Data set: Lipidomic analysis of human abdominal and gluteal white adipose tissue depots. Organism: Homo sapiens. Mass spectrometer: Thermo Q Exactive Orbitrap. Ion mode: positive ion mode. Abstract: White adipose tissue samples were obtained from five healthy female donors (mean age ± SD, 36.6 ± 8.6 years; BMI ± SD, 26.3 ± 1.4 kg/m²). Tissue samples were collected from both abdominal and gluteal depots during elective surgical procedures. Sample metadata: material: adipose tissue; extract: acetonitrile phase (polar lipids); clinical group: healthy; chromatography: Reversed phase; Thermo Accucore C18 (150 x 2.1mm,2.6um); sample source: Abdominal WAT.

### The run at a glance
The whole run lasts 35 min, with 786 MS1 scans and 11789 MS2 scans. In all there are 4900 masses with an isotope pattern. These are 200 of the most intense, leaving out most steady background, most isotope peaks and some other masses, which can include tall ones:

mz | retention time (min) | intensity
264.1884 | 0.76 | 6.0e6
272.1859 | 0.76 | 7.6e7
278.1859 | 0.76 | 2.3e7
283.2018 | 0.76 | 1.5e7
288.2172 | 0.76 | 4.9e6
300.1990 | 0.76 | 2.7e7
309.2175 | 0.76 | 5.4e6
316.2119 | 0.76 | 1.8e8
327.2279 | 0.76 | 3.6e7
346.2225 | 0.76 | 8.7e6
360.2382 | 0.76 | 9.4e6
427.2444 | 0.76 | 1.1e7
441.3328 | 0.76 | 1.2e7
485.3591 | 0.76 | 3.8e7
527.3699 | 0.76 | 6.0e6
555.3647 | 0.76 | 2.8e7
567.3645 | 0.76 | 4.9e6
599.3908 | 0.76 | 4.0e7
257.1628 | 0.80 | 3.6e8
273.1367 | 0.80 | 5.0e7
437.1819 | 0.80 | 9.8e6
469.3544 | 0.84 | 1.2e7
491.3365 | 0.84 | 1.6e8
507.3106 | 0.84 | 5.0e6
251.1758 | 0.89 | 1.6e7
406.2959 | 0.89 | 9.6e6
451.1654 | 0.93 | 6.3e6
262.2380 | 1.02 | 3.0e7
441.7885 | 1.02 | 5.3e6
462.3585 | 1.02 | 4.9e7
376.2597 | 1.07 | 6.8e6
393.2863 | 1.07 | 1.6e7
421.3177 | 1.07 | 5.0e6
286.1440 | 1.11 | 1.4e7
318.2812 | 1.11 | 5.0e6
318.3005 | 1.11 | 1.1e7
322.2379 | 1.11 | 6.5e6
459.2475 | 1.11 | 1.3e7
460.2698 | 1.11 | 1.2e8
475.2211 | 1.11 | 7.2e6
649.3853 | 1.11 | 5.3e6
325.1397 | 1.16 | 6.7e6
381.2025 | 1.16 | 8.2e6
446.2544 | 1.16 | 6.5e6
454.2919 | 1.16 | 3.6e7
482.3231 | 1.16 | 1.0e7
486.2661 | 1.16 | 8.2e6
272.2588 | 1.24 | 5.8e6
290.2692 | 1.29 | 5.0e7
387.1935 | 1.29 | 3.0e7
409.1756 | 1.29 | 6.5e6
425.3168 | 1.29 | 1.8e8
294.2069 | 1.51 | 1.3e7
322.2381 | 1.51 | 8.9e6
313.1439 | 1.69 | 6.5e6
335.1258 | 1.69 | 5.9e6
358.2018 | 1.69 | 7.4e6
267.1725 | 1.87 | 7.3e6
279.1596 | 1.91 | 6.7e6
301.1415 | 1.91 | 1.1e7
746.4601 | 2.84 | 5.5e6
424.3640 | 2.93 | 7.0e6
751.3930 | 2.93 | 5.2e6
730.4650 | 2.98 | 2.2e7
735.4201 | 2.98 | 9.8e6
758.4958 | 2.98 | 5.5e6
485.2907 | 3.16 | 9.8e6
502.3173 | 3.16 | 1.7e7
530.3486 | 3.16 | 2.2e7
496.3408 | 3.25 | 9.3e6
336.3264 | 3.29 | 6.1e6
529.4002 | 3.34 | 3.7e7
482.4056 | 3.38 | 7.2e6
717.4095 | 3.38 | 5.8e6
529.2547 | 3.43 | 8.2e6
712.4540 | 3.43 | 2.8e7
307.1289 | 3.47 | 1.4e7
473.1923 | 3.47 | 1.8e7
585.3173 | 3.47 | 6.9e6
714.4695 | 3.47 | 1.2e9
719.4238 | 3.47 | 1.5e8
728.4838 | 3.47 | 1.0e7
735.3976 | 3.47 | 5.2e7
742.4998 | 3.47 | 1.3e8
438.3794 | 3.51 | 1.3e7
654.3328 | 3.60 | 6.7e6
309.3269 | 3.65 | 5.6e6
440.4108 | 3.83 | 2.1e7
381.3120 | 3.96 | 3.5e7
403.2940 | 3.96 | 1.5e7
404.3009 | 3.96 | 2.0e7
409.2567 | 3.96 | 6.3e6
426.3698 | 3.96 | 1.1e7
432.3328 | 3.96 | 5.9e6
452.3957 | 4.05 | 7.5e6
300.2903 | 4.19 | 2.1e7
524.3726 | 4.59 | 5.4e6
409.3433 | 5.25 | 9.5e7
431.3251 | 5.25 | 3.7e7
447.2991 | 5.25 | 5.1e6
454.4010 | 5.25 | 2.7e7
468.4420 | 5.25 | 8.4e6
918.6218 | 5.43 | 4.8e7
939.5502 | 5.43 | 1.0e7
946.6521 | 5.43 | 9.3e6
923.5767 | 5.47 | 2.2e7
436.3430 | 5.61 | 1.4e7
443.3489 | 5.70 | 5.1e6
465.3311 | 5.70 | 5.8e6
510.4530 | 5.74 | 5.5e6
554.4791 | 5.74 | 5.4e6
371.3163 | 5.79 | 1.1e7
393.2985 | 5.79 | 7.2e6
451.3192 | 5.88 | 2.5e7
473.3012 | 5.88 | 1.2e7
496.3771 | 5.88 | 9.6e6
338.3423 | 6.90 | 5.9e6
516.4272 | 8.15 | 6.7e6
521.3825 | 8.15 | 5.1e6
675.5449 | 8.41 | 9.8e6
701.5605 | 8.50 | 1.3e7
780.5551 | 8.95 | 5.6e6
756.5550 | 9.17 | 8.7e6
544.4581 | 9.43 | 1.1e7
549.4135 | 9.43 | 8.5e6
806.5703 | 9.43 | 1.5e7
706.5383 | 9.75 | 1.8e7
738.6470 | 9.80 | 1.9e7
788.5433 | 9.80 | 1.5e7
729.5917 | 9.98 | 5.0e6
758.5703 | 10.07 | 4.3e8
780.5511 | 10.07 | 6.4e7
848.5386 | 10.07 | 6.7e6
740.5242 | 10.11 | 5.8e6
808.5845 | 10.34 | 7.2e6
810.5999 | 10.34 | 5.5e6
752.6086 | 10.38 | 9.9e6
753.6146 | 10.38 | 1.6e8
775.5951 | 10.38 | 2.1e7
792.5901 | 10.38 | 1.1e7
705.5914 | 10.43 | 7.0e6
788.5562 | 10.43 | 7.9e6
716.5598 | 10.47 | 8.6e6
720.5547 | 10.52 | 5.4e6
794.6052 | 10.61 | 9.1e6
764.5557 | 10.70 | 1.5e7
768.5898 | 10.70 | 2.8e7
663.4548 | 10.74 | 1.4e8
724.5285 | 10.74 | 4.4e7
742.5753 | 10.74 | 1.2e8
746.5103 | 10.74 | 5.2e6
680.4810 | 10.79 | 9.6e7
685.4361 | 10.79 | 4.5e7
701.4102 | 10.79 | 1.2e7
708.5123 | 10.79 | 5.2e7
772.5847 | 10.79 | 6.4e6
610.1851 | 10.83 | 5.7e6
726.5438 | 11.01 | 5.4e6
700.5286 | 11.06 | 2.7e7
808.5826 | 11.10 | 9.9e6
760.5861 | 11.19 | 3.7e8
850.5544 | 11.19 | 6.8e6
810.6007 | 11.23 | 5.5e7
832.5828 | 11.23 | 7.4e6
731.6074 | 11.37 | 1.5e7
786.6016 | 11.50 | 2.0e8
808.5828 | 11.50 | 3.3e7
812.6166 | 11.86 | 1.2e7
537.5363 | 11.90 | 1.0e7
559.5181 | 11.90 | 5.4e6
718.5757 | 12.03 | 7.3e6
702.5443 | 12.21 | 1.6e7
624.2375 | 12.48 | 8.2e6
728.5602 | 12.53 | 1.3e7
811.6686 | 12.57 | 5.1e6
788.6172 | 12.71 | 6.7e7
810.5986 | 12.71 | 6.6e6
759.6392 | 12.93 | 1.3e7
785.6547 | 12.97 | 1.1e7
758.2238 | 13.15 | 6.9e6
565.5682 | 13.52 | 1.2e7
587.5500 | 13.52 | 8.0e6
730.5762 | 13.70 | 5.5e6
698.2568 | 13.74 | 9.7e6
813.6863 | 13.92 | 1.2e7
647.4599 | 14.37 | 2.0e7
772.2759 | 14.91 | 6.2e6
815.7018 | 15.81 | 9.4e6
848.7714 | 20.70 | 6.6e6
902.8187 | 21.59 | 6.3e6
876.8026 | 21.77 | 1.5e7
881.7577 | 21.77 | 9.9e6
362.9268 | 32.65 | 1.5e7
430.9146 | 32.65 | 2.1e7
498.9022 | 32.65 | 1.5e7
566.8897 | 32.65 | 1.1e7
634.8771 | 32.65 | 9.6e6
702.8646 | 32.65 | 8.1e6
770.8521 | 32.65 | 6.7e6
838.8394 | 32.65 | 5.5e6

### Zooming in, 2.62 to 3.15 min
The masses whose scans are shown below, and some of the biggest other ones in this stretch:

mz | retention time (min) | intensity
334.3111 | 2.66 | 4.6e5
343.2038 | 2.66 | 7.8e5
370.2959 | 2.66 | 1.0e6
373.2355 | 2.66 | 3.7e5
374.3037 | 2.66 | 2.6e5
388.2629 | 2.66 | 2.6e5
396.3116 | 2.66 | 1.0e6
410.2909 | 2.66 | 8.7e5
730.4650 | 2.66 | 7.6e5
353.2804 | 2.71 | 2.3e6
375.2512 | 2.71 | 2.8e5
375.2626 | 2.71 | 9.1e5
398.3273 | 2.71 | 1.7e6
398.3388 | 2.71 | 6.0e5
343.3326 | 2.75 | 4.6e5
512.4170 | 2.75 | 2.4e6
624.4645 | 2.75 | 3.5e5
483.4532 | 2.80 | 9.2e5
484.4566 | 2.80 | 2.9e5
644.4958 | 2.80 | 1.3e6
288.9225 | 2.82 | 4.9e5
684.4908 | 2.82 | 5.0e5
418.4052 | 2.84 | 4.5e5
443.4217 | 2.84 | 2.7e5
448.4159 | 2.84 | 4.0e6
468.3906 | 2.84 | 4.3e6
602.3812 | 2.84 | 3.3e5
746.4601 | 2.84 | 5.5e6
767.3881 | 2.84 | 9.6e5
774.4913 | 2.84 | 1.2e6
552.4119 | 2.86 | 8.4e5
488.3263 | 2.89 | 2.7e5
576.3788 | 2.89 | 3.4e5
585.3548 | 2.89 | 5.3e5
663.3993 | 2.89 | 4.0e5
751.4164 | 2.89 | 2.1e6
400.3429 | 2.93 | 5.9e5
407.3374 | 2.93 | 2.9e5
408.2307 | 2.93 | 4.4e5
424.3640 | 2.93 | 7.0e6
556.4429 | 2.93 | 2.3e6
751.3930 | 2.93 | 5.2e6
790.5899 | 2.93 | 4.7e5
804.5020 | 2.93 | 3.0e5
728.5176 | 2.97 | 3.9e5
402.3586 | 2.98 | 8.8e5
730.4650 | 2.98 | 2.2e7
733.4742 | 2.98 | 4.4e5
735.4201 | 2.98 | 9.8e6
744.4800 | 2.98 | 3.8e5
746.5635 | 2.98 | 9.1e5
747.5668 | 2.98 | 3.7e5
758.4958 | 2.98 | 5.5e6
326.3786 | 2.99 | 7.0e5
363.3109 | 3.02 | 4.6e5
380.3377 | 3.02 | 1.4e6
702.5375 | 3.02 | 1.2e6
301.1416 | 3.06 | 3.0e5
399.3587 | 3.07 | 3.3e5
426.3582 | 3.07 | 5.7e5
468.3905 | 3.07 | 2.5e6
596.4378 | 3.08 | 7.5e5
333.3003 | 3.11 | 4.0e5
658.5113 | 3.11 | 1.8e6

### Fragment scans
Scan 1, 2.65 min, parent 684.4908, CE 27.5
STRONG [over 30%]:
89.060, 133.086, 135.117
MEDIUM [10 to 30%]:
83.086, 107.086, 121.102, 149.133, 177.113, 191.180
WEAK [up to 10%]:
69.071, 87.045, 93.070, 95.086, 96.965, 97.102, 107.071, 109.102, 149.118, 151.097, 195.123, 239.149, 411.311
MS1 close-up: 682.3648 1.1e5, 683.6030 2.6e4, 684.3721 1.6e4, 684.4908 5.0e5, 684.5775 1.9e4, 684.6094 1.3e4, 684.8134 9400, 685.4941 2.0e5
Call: Ion C34H70NO12+, likely [M+NH4]+ of C34H66O12; structure open.
Possible structures for C34H66O12 [M+NH4]+ (probability):
- CC(C)CC(C)(C#CC(C)(CC(C)C)OCCOCCOCCOCCOCCO)OCCOCCOCCOCCOCCO, p=35%
- none of these, p=65%
Peaks:
- 239.149 C10H23O6+
- 195.123 C8H19O5+
- 191.180 C14H23+
- 177.113 C8H17O4+
- 151.097 C6H15O4+
- 149.133 C11H17+
- 149.118 C7H17O3+
- 135.117 C10H15+
- 133.086 C6H13O3+
- 121.102 C9H13+
- 109.102 C8H13+
- 107.086 C8H11+
- 107.071 C4H11O3+
- 97.102 C7H13+
- 95.086 C7H11+
- 93.070 C7H9+
- 89.060 C4H9O2+
- 87.045 C4H7O2+
- 83.086 C6H11+
- 69.071 C5H9+

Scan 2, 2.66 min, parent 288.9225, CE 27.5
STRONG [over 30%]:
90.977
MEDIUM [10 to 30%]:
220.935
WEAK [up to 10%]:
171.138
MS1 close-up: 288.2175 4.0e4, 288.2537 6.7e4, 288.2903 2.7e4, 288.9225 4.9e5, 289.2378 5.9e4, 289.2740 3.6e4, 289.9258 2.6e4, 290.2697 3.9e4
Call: Reads as inorganic or metal-containing ion.

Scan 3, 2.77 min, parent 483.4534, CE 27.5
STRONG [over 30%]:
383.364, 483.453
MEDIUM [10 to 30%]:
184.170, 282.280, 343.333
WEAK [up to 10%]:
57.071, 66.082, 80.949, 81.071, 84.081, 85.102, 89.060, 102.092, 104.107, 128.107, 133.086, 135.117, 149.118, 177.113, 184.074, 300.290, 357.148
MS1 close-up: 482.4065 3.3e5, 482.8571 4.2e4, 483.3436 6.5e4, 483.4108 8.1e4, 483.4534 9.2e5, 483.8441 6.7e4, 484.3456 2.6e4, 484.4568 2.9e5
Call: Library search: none. Formula: undetermined. Small ions: 133.086 C6H13O3+, 102.092 C5H12NO+, 89.060 C4H9O2+, 84.081 C5H10N+.

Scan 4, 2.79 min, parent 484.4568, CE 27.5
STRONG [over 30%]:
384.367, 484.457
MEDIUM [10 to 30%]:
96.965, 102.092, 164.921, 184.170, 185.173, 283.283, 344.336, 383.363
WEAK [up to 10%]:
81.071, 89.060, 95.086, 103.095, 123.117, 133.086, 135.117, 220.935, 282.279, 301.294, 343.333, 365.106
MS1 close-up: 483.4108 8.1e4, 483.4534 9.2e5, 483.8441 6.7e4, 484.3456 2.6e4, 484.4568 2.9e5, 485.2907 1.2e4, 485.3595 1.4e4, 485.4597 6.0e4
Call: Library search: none. Formula: undetermined. Small ions: 135.117 C10H15+, 133.086 C6H13O3+, 123.117 C9H15+, 102.092 C5H12NO+, 95.086 C7H11+, 89.060 C4H9O2+, 81.071 C6H9+.

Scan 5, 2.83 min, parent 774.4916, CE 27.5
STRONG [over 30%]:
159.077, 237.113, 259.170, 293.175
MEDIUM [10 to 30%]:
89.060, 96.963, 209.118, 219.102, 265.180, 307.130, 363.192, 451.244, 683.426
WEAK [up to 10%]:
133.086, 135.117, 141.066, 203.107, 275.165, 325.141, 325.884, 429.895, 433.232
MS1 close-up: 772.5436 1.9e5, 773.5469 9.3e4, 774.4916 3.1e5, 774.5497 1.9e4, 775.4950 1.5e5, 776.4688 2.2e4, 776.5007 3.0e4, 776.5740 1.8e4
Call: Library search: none. Formula: undetermined. Small ions: 159.077 C6H11N2O3+, 141.066 C6H9N2O2+, 135.117 C10H15+, 133.086 C6H13O3+, 89.060 C4H9O2+.

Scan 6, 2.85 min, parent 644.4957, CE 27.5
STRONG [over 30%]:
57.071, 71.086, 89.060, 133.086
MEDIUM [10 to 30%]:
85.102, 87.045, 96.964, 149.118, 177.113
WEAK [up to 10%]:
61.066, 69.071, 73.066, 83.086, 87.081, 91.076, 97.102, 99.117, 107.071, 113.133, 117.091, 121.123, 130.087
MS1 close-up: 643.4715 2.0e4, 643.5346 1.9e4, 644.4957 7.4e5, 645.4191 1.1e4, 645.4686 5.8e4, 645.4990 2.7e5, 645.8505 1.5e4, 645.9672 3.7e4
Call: [M+NH4]+ of C32H66O11; a weak lead is CCCCCCCCCCCCOCCOCCOCCOCCOCCOCCOCCOCCOCCOCCO or something close to it. Likely class: Organooxygen compounds.
Peaks:
- 177.113 C8H17O4+
- 149.118 C7H17O3+
- 133.086 C6H13O3+
- 117.091 C6H13O2+
- 107.071 C4H11O3+
- 99.117 C7H15+
- 89.060 C4H9O2+
- 87.081 C5H11O+
- 87.045 C4H7O2+
- 85.102 C6H13+
- 73.066 C4H9O+
- 71.086 C5H11+
- 69.071 C5H9+
- 57.071 C4H9+

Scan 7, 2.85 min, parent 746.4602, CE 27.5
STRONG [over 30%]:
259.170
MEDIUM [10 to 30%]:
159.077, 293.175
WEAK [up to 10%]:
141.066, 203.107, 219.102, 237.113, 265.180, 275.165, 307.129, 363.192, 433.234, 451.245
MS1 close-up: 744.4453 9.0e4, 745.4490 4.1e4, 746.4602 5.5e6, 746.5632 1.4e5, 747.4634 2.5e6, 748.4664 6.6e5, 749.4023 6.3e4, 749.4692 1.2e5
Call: Ion formula probably C40H64N3O10+.
Peaks:
- 451.245 C23H35N2O7+
- 307.129 C15H19N2O5+
- 293.175 C17H25O4+
- 275.165 C17H23O3+
- 259.170 C17H23O2+
- 219.102 C13H15O3+
- 159.077 C6H11N2O3+

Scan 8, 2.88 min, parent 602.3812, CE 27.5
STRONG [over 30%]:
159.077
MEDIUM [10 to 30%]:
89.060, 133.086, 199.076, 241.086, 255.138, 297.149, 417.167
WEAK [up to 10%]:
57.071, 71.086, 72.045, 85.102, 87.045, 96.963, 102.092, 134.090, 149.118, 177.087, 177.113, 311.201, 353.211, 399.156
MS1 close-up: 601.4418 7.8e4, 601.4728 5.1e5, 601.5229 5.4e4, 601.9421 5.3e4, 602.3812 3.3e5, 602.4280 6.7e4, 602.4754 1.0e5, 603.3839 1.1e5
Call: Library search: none. Tentative formulas, best first: C33H52N3O7+, score 0.63. Under C33H52N3O7+: assigned ions: 417.167 C21H25N2O7+, 311.201 C21H27O2+, 297.149 C19H21O3+, 255.138 C17H19O2+, 241.086 C15H13O3+, 199.076 C13H11O2+, 159.077 C6H11N2O3+, 149.118 C7H17O3+, 102.092 C5H12NO+, 87.045 C4H7O2+, 85.102 C6H13+, 72.045 C3H6NO+, 71.086 C5H11+, 57.071 C4H9+.

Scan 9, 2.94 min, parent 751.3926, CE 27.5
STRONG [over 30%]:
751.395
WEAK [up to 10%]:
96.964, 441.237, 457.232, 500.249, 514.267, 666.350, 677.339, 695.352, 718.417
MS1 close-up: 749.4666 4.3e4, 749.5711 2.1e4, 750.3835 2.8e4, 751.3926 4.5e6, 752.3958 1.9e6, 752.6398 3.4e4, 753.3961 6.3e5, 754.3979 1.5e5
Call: Ion formula probably C40H60KN2O9+. Another ion of the same compound would help confirm this.

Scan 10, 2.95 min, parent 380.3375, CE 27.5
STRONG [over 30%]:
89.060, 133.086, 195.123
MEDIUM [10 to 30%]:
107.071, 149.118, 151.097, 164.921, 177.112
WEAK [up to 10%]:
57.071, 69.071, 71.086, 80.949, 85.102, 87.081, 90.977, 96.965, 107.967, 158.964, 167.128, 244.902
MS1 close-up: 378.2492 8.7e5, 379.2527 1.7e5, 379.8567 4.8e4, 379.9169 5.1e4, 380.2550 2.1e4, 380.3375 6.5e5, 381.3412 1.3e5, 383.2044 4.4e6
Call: [M+NH4]+ of C20H42O5; probably 3,6,9,12-Tetraoxatetracosan-1-ol, CCCCCCCCCCCCOCCOCCOCCOCCO or a near isomer. Likely class: Organooxygen compounds.
Possible structures for C20H42O5 [M+NH4]+ (probability):
- 3,6,9,12-Tetraoxatetracosan-1-ol, CCCCCCCCCCCCOCCOCCOCCOCCO, p=34%
- 2-[2-[2-(2-dodecan-2-yloxyethoxy)ethoxy]ethoxy]ethanol, CCCCCCCCCCC(C)OCCOCCOCCOCCO, p=9%
- 2-[2-[2-(2-dodecan-3-yloxyethoxy)ethoxy]ethoxy]ethanol, CCCCCCCCCC(CC)OCCOCCOCCOCCO, p=6%
- none of these, p=51%
Peaks:
- 195.123 C8H19O5+ (loss of C12H27N)
- 151.097 C6H15O4+
- 149.118 C7H17O3+
- 107.071 C4H11O3+
- 85.102 C6H13+
- 71.086 C5H11+
- 69.071 C5H9+
- 57.071 C4H9+

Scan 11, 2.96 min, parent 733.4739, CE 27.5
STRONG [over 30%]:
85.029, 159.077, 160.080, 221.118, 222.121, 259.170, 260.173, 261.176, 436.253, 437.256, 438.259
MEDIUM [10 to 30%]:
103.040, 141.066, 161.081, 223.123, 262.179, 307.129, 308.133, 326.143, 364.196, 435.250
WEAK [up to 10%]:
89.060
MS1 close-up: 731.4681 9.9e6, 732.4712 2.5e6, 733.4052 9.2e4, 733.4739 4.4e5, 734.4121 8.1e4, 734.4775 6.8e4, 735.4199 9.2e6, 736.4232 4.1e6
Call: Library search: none. Formula: undetermined. Small ions: 159.077 C6H11N2O3+, 141.066 C6H9N2O2+, 103.040 C4H7O3+, 89.060 C4H9O2+, 85.029 C4H5O2+.

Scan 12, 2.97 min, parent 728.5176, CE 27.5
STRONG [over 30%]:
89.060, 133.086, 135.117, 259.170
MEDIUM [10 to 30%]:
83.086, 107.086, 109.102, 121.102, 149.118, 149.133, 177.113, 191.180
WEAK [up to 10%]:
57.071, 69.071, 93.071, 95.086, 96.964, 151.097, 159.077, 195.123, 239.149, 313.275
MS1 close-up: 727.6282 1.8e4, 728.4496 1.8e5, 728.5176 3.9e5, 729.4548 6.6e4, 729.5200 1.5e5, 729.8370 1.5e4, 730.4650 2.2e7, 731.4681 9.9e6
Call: Ion formula probably C36H74NO13+. The call may need more than this one scan.
Possible structures for C36H70O13 [M+NH4]+ (probability):
- CCCCCCCCCC(=O)OCCOCCOCCOCCOCCOCCOCCOCCOCCOCCOC(=O)CCCCC, p=12%
- CCCCC(CC)C(=O)OCCOCCOCCOCCOCCOCCOCCOCCOCCOCCOC(=O)C(CC)CCCC, p=8%
- CCCCCCCC(=O)OCCOCCOCCOCCOCCOCCOCCOCCOCCOCCOC(=O)C(CC)CCCC, p=4%
- none of these, p=76%
Peaks:
- 313.275 C19H37O3+
- 259.170 C17H23O2+
- 239.149 C10H23O6+
- 195.123 C8H19O5+
- 191.180 C14H23+
- 177.113 C8H17O4+
- 151.097 C6H15O4+
- 149.133 C11H17+
- 149.118 C7H17O3+
- 135.117 C10H15+
- 133.086 C6H13O3+
- 121.102 C9H13+
- 109.102 C8H13+
- 107.086 C8H11+
- 95.086 C7H11+
- 93.071 C7H9+
- 89.060 C4H9O2+
- 83.086 C6H11+
- 69.071 C5H9+
- 57.071 C4H9+

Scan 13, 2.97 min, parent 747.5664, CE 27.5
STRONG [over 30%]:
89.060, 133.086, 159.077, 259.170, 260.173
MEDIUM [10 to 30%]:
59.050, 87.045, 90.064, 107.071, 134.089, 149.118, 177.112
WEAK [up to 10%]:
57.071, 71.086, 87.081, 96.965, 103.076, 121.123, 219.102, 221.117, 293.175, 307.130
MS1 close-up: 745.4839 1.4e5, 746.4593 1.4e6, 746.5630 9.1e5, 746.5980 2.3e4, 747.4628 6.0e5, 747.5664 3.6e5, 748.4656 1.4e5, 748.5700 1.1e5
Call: Ion formula probably C37H80NO13+. What was isolated is the M+1 isotope of that ion. The spectrum may be mixed.

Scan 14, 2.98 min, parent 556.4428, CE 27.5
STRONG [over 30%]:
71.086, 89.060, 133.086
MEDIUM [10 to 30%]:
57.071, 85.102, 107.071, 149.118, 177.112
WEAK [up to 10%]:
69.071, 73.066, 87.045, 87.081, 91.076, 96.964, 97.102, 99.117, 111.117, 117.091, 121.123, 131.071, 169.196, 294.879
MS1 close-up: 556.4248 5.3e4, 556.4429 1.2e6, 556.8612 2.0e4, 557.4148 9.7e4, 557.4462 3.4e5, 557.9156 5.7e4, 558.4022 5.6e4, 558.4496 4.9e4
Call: [M+NH4]+ of C28H58O9; probably Octaethylene glycol monododecyl ether, CCCCCCCCCCCCOCCOCCOCCOCCOCCOCCOCCOCCO or a near isomer. Likely class: Organooxygen compounds.
Peaks:
- 177.112 C8H17O4+
- 149.118 C7H17O3+
- 133.086 C6H13O3+
- 117.091 C6H13O2+
- 107.071 C4H11O3+
- 99.117 C7H15+
- 97.102 C7H13+
- 89.060 C4H9O2+
- 87.081 C5H11O+
- 87.045 C4H7O2+
- 85.102 C6H13+
- 73.066 C4H9O+
- 71.086 C5H11+
- 69.071 C5H9+
- 57.071 C4H9+

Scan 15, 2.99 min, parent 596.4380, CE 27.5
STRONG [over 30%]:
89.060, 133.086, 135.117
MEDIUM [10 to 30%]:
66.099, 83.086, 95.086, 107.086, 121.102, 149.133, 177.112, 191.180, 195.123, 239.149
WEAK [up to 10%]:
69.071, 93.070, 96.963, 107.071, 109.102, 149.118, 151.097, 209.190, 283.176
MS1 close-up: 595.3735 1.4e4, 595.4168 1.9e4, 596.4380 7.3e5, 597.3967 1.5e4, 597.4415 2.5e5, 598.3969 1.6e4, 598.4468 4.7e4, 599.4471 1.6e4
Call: Ion formula probably C30H62NO10+.
Peaks:
- 283.176 C12H27O7+
- 239.149 C10H23O6+
- 195.123 C8H19O5+
- 191.180 C14H23+
- 177.112 C8H17O4+
- 151.097 C6H15O4+
- 149.133 C11H17+
- 149.118 C7H17O3+
- 135.117 C10H15+
- 133.086 C6H13O3+
- 121.102 C9H13+
- 109.102 C8H13+
- 107.086 C8H11+
- 107.071 C4H11O3+
- 95.086 C7H11+
- 93.070 C7H9+
- 89.060 C4H9O2+
- 83.086 C6H11+
- 69.071 C5H9+

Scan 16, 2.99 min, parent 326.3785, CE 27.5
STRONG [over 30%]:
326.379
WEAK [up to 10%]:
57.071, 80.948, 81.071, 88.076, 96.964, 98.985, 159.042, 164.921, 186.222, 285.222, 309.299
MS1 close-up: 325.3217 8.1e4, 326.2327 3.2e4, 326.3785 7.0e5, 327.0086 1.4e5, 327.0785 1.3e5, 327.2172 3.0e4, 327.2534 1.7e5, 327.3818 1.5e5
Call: Ion formula probably C22H48N+.

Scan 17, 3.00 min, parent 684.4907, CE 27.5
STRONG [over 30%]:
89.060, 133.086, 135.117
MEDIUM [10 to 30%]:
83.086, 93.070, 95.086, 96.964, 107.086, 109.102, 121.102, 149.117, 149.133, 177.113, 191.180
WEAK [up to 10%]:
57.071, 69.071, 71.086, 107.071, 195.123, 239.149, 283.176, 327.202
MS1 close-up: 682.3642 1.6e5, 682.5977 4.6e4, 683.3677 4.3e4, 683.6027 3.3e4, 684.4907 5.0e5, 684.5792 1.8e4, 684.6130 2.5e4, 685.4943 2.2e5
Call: Ion C34H70NO12+, likely [M+NH4]+ of C34H66O12; structure open.
Possible structures for C34H66O12 [M+NH4]+ (probability):
- CC(C)CC(C)(C#CC(C)(CC(C)C)OCCOCCOCCOCCOCCO)OCCOCCOCCOCCOCCO, p=35%
- none of these, p=65%
Peaks:
- 327.202 C14H31O8+
- 283.176 C12H27O7+
- 239.149 C10H23O6+
- 195.123 C8H19O5+
- 191.180 C14H23+
- 177.113 C8H17O4+
- 149.133 C11H17+
- 149.117 C7H17O3+
- 135.117 C10H15+
- 133.086 C6H13O3+
- 121.102 C9H13+
- 109.102 C8H13+
- 107.086 C8H11+
- 107.071 C4H11O3+
- 95.086 C7H11+
- 93.070 C7H9+
- 89.060 C4H9O2+
- 83.086 C6H11+
- 71.086 C5H11+
- 69.071 C5H9+
- 57.071 C4H9+

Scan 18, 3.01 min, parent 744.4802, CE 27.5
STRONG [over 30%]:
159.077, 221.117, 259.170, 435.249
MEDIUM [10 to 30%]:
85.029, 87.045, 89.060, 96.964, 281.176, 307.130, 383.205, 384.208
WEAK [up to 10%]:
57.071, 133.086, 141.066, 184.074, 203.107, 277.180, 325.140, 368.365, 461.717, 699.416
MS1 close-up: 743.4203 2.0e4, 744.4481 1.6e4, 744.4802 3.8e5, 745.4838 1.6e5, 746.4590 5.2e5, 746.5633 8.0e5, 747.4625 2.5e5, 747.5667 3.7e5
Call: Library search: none. Tentative formulas, best first: C41H66N3O9+, score 0.26. Small ions: 159.077 C6H11N2O3+, 141.066 C6H9N2O2+, 133.086 C6H13O3+, 89.060 C4H9O2+, 87.045 C4H7O2+, 85.029 C4H5O2+. Often a marker: 89.060 (polyethylene glycol unit); isomers are possible.

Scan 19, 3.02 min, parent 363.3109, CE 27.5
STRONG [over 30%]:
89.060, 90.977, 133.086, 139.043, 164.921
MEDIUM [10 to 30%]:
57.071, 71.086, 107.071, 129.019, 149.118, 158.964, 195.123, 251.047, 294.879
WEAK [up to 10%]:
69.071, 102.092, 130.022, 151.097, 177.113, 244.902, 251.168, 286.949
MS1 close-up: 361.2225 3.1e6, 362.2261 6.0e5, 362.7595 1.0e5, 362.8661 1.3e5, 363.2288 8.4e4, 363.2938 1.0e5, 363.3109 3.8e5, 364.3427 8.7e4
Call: Appears at about the same time as scan 10, and the two masses fit one molecule, C20H42O5, as [M+NH4]+ there and [M+H]+ here. [M+H]+ of C20H42O5; probably 3,6,9,12-Tetraoxatetracosan-1-ol, CCCCCCCCCCCCOCCOCCOCCOCCO or a near isomer. Likely class: Organooxygen compounds. The spectrum may be mixed.
Possible structures for C20H42O5 [M+H]+ (probability):
- 3,6,9,12-Tetraoxatetracosan-1-ol, CCCCCCCCCCCCOCCOCCOCCOCCO, p=22%
- 2-[2-[2-[2-(3-methylundecoxy)ethoxy]ethoxy]ethoxy]ethanol, CCCCCCCCC(C)CCOCCOCCOCCOCCO, p=4%
- none of these, p=74%
Peaks:
- 195.123 C8H19O5+ (loss of C12H24)
- 151.097 C6H15O4+
- 149.118 C7H17O3+
- 107.071 C4H11O3+
- 71.086 C5H11+
- 69.071 C5H9+
- 57.071 C4H9+

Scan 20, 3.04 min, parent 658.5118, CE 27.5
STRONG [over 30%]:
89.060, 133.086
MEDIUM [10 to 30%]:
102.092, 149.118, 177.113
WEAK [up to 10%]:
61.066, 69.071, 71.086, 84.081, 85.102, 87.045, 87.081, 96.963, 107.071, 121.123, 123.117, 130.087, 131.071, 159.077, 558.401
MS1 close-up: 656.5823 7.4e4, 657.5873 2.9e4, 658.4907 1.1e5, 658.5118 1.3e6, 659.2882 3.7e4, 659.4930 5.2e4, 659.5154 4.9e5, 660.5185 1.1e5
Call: Ion formula probably C33H72NO11+. Likely class: Organooxygen compounds.
Peaks:
- 177.113 C8H17O4+
- 149.118 C7H17O3+
- 133.086 C6H13O3+
- 107.071 C4H11O3+
- 89.060 C4H9O2+
- 87.081 C5H11O+
- 87.045 C4H7O2+

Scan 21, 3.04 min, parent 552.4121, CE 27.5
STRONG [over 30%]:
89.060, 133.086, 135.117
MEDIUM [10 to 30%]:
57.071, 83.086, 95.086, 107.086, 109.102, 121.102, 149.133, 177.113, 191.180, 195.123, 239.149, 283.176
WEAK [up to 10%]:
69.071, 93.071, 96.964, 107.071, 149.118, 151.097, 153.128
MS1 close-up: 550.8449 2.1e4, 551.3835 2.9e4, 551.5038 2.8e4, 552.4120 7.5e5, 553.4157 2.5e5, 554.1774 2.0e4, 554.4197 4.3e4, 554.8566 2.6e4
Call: Ion formula probably C28H58NO9+.
Peaks:
- 283.176 C12H27O7+
- 239.149 C10H23O6+
- 195.123 C8H19O5+
- 191.180 C14H23+
- 177.113 C8H17O4+
- 153.128 C10H17O+
- 151.097 C6H15O4+
- 149.133 C11H17+
- 149.118 C7H17O3+
- 135.117 C10H15+
- 133.086 C6H13O3+
- 121.102 C9H13+
- 109.102 C8H13+
- 107.086 C8H11+
- 107.071 C4H11O3+
- 95.086 C7H11+
- 93.071 C7H9+
- 89.060 C4H9O2+
- 83.086 C6H11+
- 69.071 C5H9+
- 57.071 C4H9+

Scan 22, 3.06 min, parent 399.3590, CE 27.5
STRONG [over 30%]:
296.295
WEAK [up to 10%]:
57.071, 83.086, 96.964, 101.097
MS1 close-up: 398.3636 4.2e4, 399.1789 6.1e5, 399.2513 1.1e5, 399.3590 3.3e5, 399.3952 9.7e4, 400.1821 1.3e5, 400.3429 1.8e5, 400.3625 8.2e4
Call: [M+H]+ of C23H46N2O3; probably pendecamaine, CCCCCCCCCCCCCCCC(=O)NCCC[N+](C)(C)CC(=O)[O-] or a near isomer. Likely class: Carboxylic acids and derivatives. The spectrum may be mixed.
Peaks:
- 296.295 C19H38NO+ (loss of C4H9NO2)

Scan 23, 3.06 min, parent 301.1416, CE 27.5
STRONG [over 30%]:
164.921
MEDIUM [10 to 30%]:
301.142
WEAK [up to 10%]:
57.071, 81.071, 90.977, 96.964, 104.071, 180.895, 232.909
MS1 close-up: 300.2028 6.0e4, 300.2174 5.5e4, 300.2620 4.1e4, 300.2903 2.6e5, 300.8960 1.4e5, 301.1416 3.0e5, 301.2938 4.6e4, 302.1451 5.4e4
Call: Composition C16H22NaO4+; not identified further. Another ion of the same compound would help confirm this. Much of the strong signal is not assigned to this ion.

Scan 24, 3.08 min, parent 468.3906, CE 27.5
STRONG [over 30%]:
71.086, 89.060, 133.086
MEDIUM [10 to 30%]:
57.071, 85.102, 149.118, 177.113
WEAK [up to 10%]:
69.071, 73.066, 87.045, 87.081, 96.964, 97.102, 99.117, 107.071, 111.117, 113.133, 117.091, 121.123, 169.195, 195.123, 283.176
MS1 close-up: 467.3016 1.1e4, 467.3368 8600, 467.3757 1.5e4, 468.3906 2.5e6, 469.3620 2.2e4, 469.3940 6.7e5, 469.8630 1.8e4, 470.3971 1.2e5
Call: [M+NH4]+ of C24H50O7; a weak lead is Hexaethylene glycol monododecyl ether, CCCCCCCCCCCCOCCOCCOCCOCCOCCOCCO or something close to it. Likely class: Organooxygen compounds.
Peaks:
- 283.176 C12H27O7+ (loss of C12H27N)
- 149.118 C7H17O3+
- 107.071 C4H11O3+
- 99.117 C7H15+
- 87.081 C5H11O+
- 85.102 C6H13+
- 73.066 C4H9O+
- 71.086 C5H11+
- 69.071 C5H9+
- 57.071 C4H9+

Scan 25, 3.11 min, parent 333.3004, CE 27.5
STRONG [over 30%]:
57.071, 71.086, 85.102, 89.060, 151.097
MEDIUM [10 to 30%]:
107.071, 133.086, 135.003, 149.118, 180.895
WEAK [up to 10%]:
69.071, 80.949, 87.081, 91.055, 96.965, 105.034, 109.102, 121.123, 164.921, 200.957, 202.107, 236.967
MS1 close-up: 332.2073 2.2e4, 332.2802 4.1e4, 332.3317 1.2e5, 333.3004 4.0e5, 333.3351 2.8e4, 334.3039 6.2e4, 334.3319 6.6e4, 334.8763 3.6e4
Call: [M+H]+ of C19H40O4; a weak lead is 2-[2-(2-tridecoxyethoxy)ethoxy]ethanol, CCCCCCCCCCCCCOCCOCCOCCO or something close to it. Likely class: Organooxygen compounds.
Possible structures for C19H40O4 [M+H]+ (probability):
- 2-[2-(2-tridecoxyethoxy)ethoxy]ethanol, CCCCCCCCCCCCCOCCOCCOCCO, p=38%
- 2-[2-[2-(11-methyldodecoxy)ethoxy]ethoxy]ethanol, CC(C)CCCCCCCCCCOCCOCCOCCO, p=4%
- none of these, p=58%
Peaks:
- 151.097 C6H15O4+ (loss of C13H26)
- 149.118 C7H17O3+ (loss of C12H24O)
- 109.102 C8H13+
- 107.071 C4H11O3+
- 91.055 C7H7+
- 87.081 C5H11O+
- 85.102 C6H13+
- 71.086 C5H11+
- 69.071 C5H9+
- 57.071 C4H9+

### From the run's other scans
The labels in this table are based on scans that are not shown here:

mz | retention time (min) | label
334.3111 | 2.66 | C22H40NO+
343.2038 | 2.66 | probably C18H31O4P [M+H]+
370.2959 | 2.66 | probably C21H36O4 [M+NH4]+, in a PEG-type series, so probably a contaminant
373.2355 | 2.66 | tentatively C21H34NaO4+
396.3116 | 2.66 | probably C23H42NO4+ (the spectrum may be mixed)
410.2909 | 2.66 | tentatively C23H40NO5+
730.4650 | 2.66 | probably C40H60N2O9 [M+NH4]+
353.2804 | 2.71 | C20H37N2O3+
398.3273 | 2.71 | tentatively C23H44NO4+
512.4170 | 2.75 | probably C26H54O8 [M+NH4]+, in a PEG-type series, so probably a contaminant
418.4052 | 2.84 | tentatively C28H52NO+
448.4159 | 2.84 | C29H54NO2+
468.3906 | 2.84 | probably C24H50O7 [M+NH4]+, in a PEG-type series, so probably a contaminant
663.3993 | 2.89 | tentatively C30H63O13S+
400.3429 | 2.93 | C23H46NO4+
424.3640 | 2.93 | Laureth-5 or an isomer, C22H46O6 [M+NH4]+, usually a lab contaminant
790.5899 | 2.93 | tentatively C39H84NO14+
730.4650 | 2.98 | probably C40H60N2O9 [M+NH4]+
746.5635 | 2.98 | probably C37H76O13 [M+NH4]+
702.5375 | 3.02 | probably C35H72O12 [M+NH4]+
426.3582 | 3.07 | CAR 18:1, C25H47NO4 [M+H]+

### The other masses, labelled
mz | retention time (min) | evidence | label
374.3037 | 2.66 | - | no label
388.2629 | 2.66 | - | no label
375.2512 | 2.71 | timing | probably [M+Na]+ of the molecule that gives 370.2959 (C21H36O4), in a PEG-type series, so probably a contaminant
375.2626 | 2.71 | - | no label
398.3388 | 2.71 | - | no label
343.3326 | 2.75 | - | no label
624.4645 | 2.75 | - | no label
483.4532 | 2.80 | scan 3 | no label
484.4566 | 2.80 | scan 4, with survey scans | probably an isotope peak of 483.4532
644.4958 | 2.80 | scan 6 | tentatively CCCCCCCCCCCCOCCOCCOCCOCCOCCOCCOCCOCCOCCOCCO or an isomer, C32H66O11 [M+NH4]+, usually a lab contaminant
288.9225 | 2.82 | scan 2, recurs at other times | probably an inorganic or metal-containing ion (perhaps background, or a peak's tail)
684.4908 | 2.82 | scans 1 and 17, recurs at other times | probably C34H66O12 [M+NH4]+ (perhaps background, or a peak's tail)
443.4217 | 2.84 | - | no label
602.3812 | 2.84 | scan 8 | no label
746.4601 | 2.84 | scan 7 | tentatively C40H64N3O10+, which with 751.4164 and 767.3881 fits [M+NH4]+ of C40H60N2O10
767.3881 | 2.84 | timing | probably [M+K]+ of the molecule that gives 746.4601 (tentatively C40H60N2O10)
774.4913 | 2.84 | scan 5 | no label
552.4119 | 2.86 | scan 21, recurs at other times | tentatively C28H58NO9+ (perhaps background, or a peak's tail)
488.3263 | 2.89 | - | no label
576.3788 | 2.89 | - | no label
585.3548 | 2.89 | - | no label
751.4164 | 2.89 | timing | probably [M+Na]+ of the molecule that gives 746.4601 (tentatively C40H60N2O10)
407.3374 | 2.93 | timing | probably [M+H]+ of the molecule that gives 424.3640 (Laureth-5 or an isomer), usually a lab contaminant
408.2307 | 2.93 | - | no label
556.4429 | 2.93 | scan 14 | likely Octaethylene glycol monododecyl ether or an isomer, C28H58O9 [M+NH4]+, usually a lab contaminant
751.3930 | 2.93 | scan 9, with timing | probably [M+K]+ of the molecule that gives 730.4650 (C40H60N2O9)
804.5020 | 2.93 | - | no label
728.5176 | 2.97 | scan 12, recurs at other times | tentatively C36H74NO13+ (perhaps background, or a peak's tail)
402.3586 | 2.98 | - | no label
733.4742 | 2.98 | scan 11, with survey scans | probably an isotope peak of 730.4650
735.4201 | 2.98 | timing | probably [M+Na]+ of the molecule that gives 730.4650 (C40H60N2O9)
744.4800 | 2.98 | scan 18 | no label
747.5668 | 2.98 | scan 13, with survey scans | probably an isotope peak of 746.5635
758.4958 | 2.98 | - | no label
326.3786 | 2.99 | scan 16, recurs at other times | tentatively C22H48N+ (perhaps background, or a peak's tail)
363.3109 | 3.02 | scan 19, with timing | probably [M+H]+ of the molecule that gives 380.3377 (likely 3,6,9,12-Tetraoxatetracosan-1-ol or an isomer), usually a lab contaminant
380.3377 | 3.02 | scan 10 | likely 3,6,9,12-Tetraoxatetracosan-1-ol or an isomer, C20H42O5 [M+NH4]+, usually a lab contaminant
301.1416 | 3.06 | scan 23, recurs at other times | probably C16H22NaO4+ (the spectrum may be mixed) (perhaps background, or a peak's tail)
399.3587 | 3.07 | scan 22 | likely pendecamaine or an isomer, C23H46N2O3 [M+H]+ (the spectrum may be mixed), usually a lab contaminant
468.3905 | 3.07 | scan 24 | tentatively Hexaethylene glycol monododecyl ether or an isomer, C24H50O7 [M+NH4]+, usually a lab contaminant
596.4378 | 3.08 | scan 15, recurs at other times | tentatively C30H62NO10+ (perhaps background, or a peak's tail)
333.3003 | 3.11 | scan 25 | tentatively 2-[2-(2-tridecoxyethoxy)ethoxy]ethanol or an isomer, C19H40O4 [M+H]+, usually a lab contaminant
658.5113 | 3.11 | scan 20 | tentatively C33H72NO11+

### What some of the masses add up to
- At 2.66 min, 2 masses probably come from one molecule, C21H36O4, in a PEG-type series, so probably a contaminant: 370.2959 [M+NH4]+ and 375.2512 [M+Na]+.
- At 2.84 min, 3 masses probably come from one molecule, C40H60N2O10: 746.4601 [M+NH4]+, 751.4164 [M+Na]+ and 767.3881 [M+K]+.
- At 2.93 min, 2 masses probably come from one molecule, Laureth-5 or an isomer (C22H46O6), usually a lab contaminant: 424.3640 [M+NH4]+ and 407.3374 [M+H]+.
- At 2.98 min, 3 masses probably come from one molecule, C40H60N2O9: 730.4650 [M+NH4]+, 735.4201 [M+Na]+ and 751.3930 [M+K]+.
- At 3.02 min, 2 masses probably come from one molecule, likely 3,6,9,12-Tetraoxatetracosan-1-ol or an isomer (C20H42O5), usually a lab contaminant: 380.3377 [M+NH4]+ and 363.3109 [M+H]+.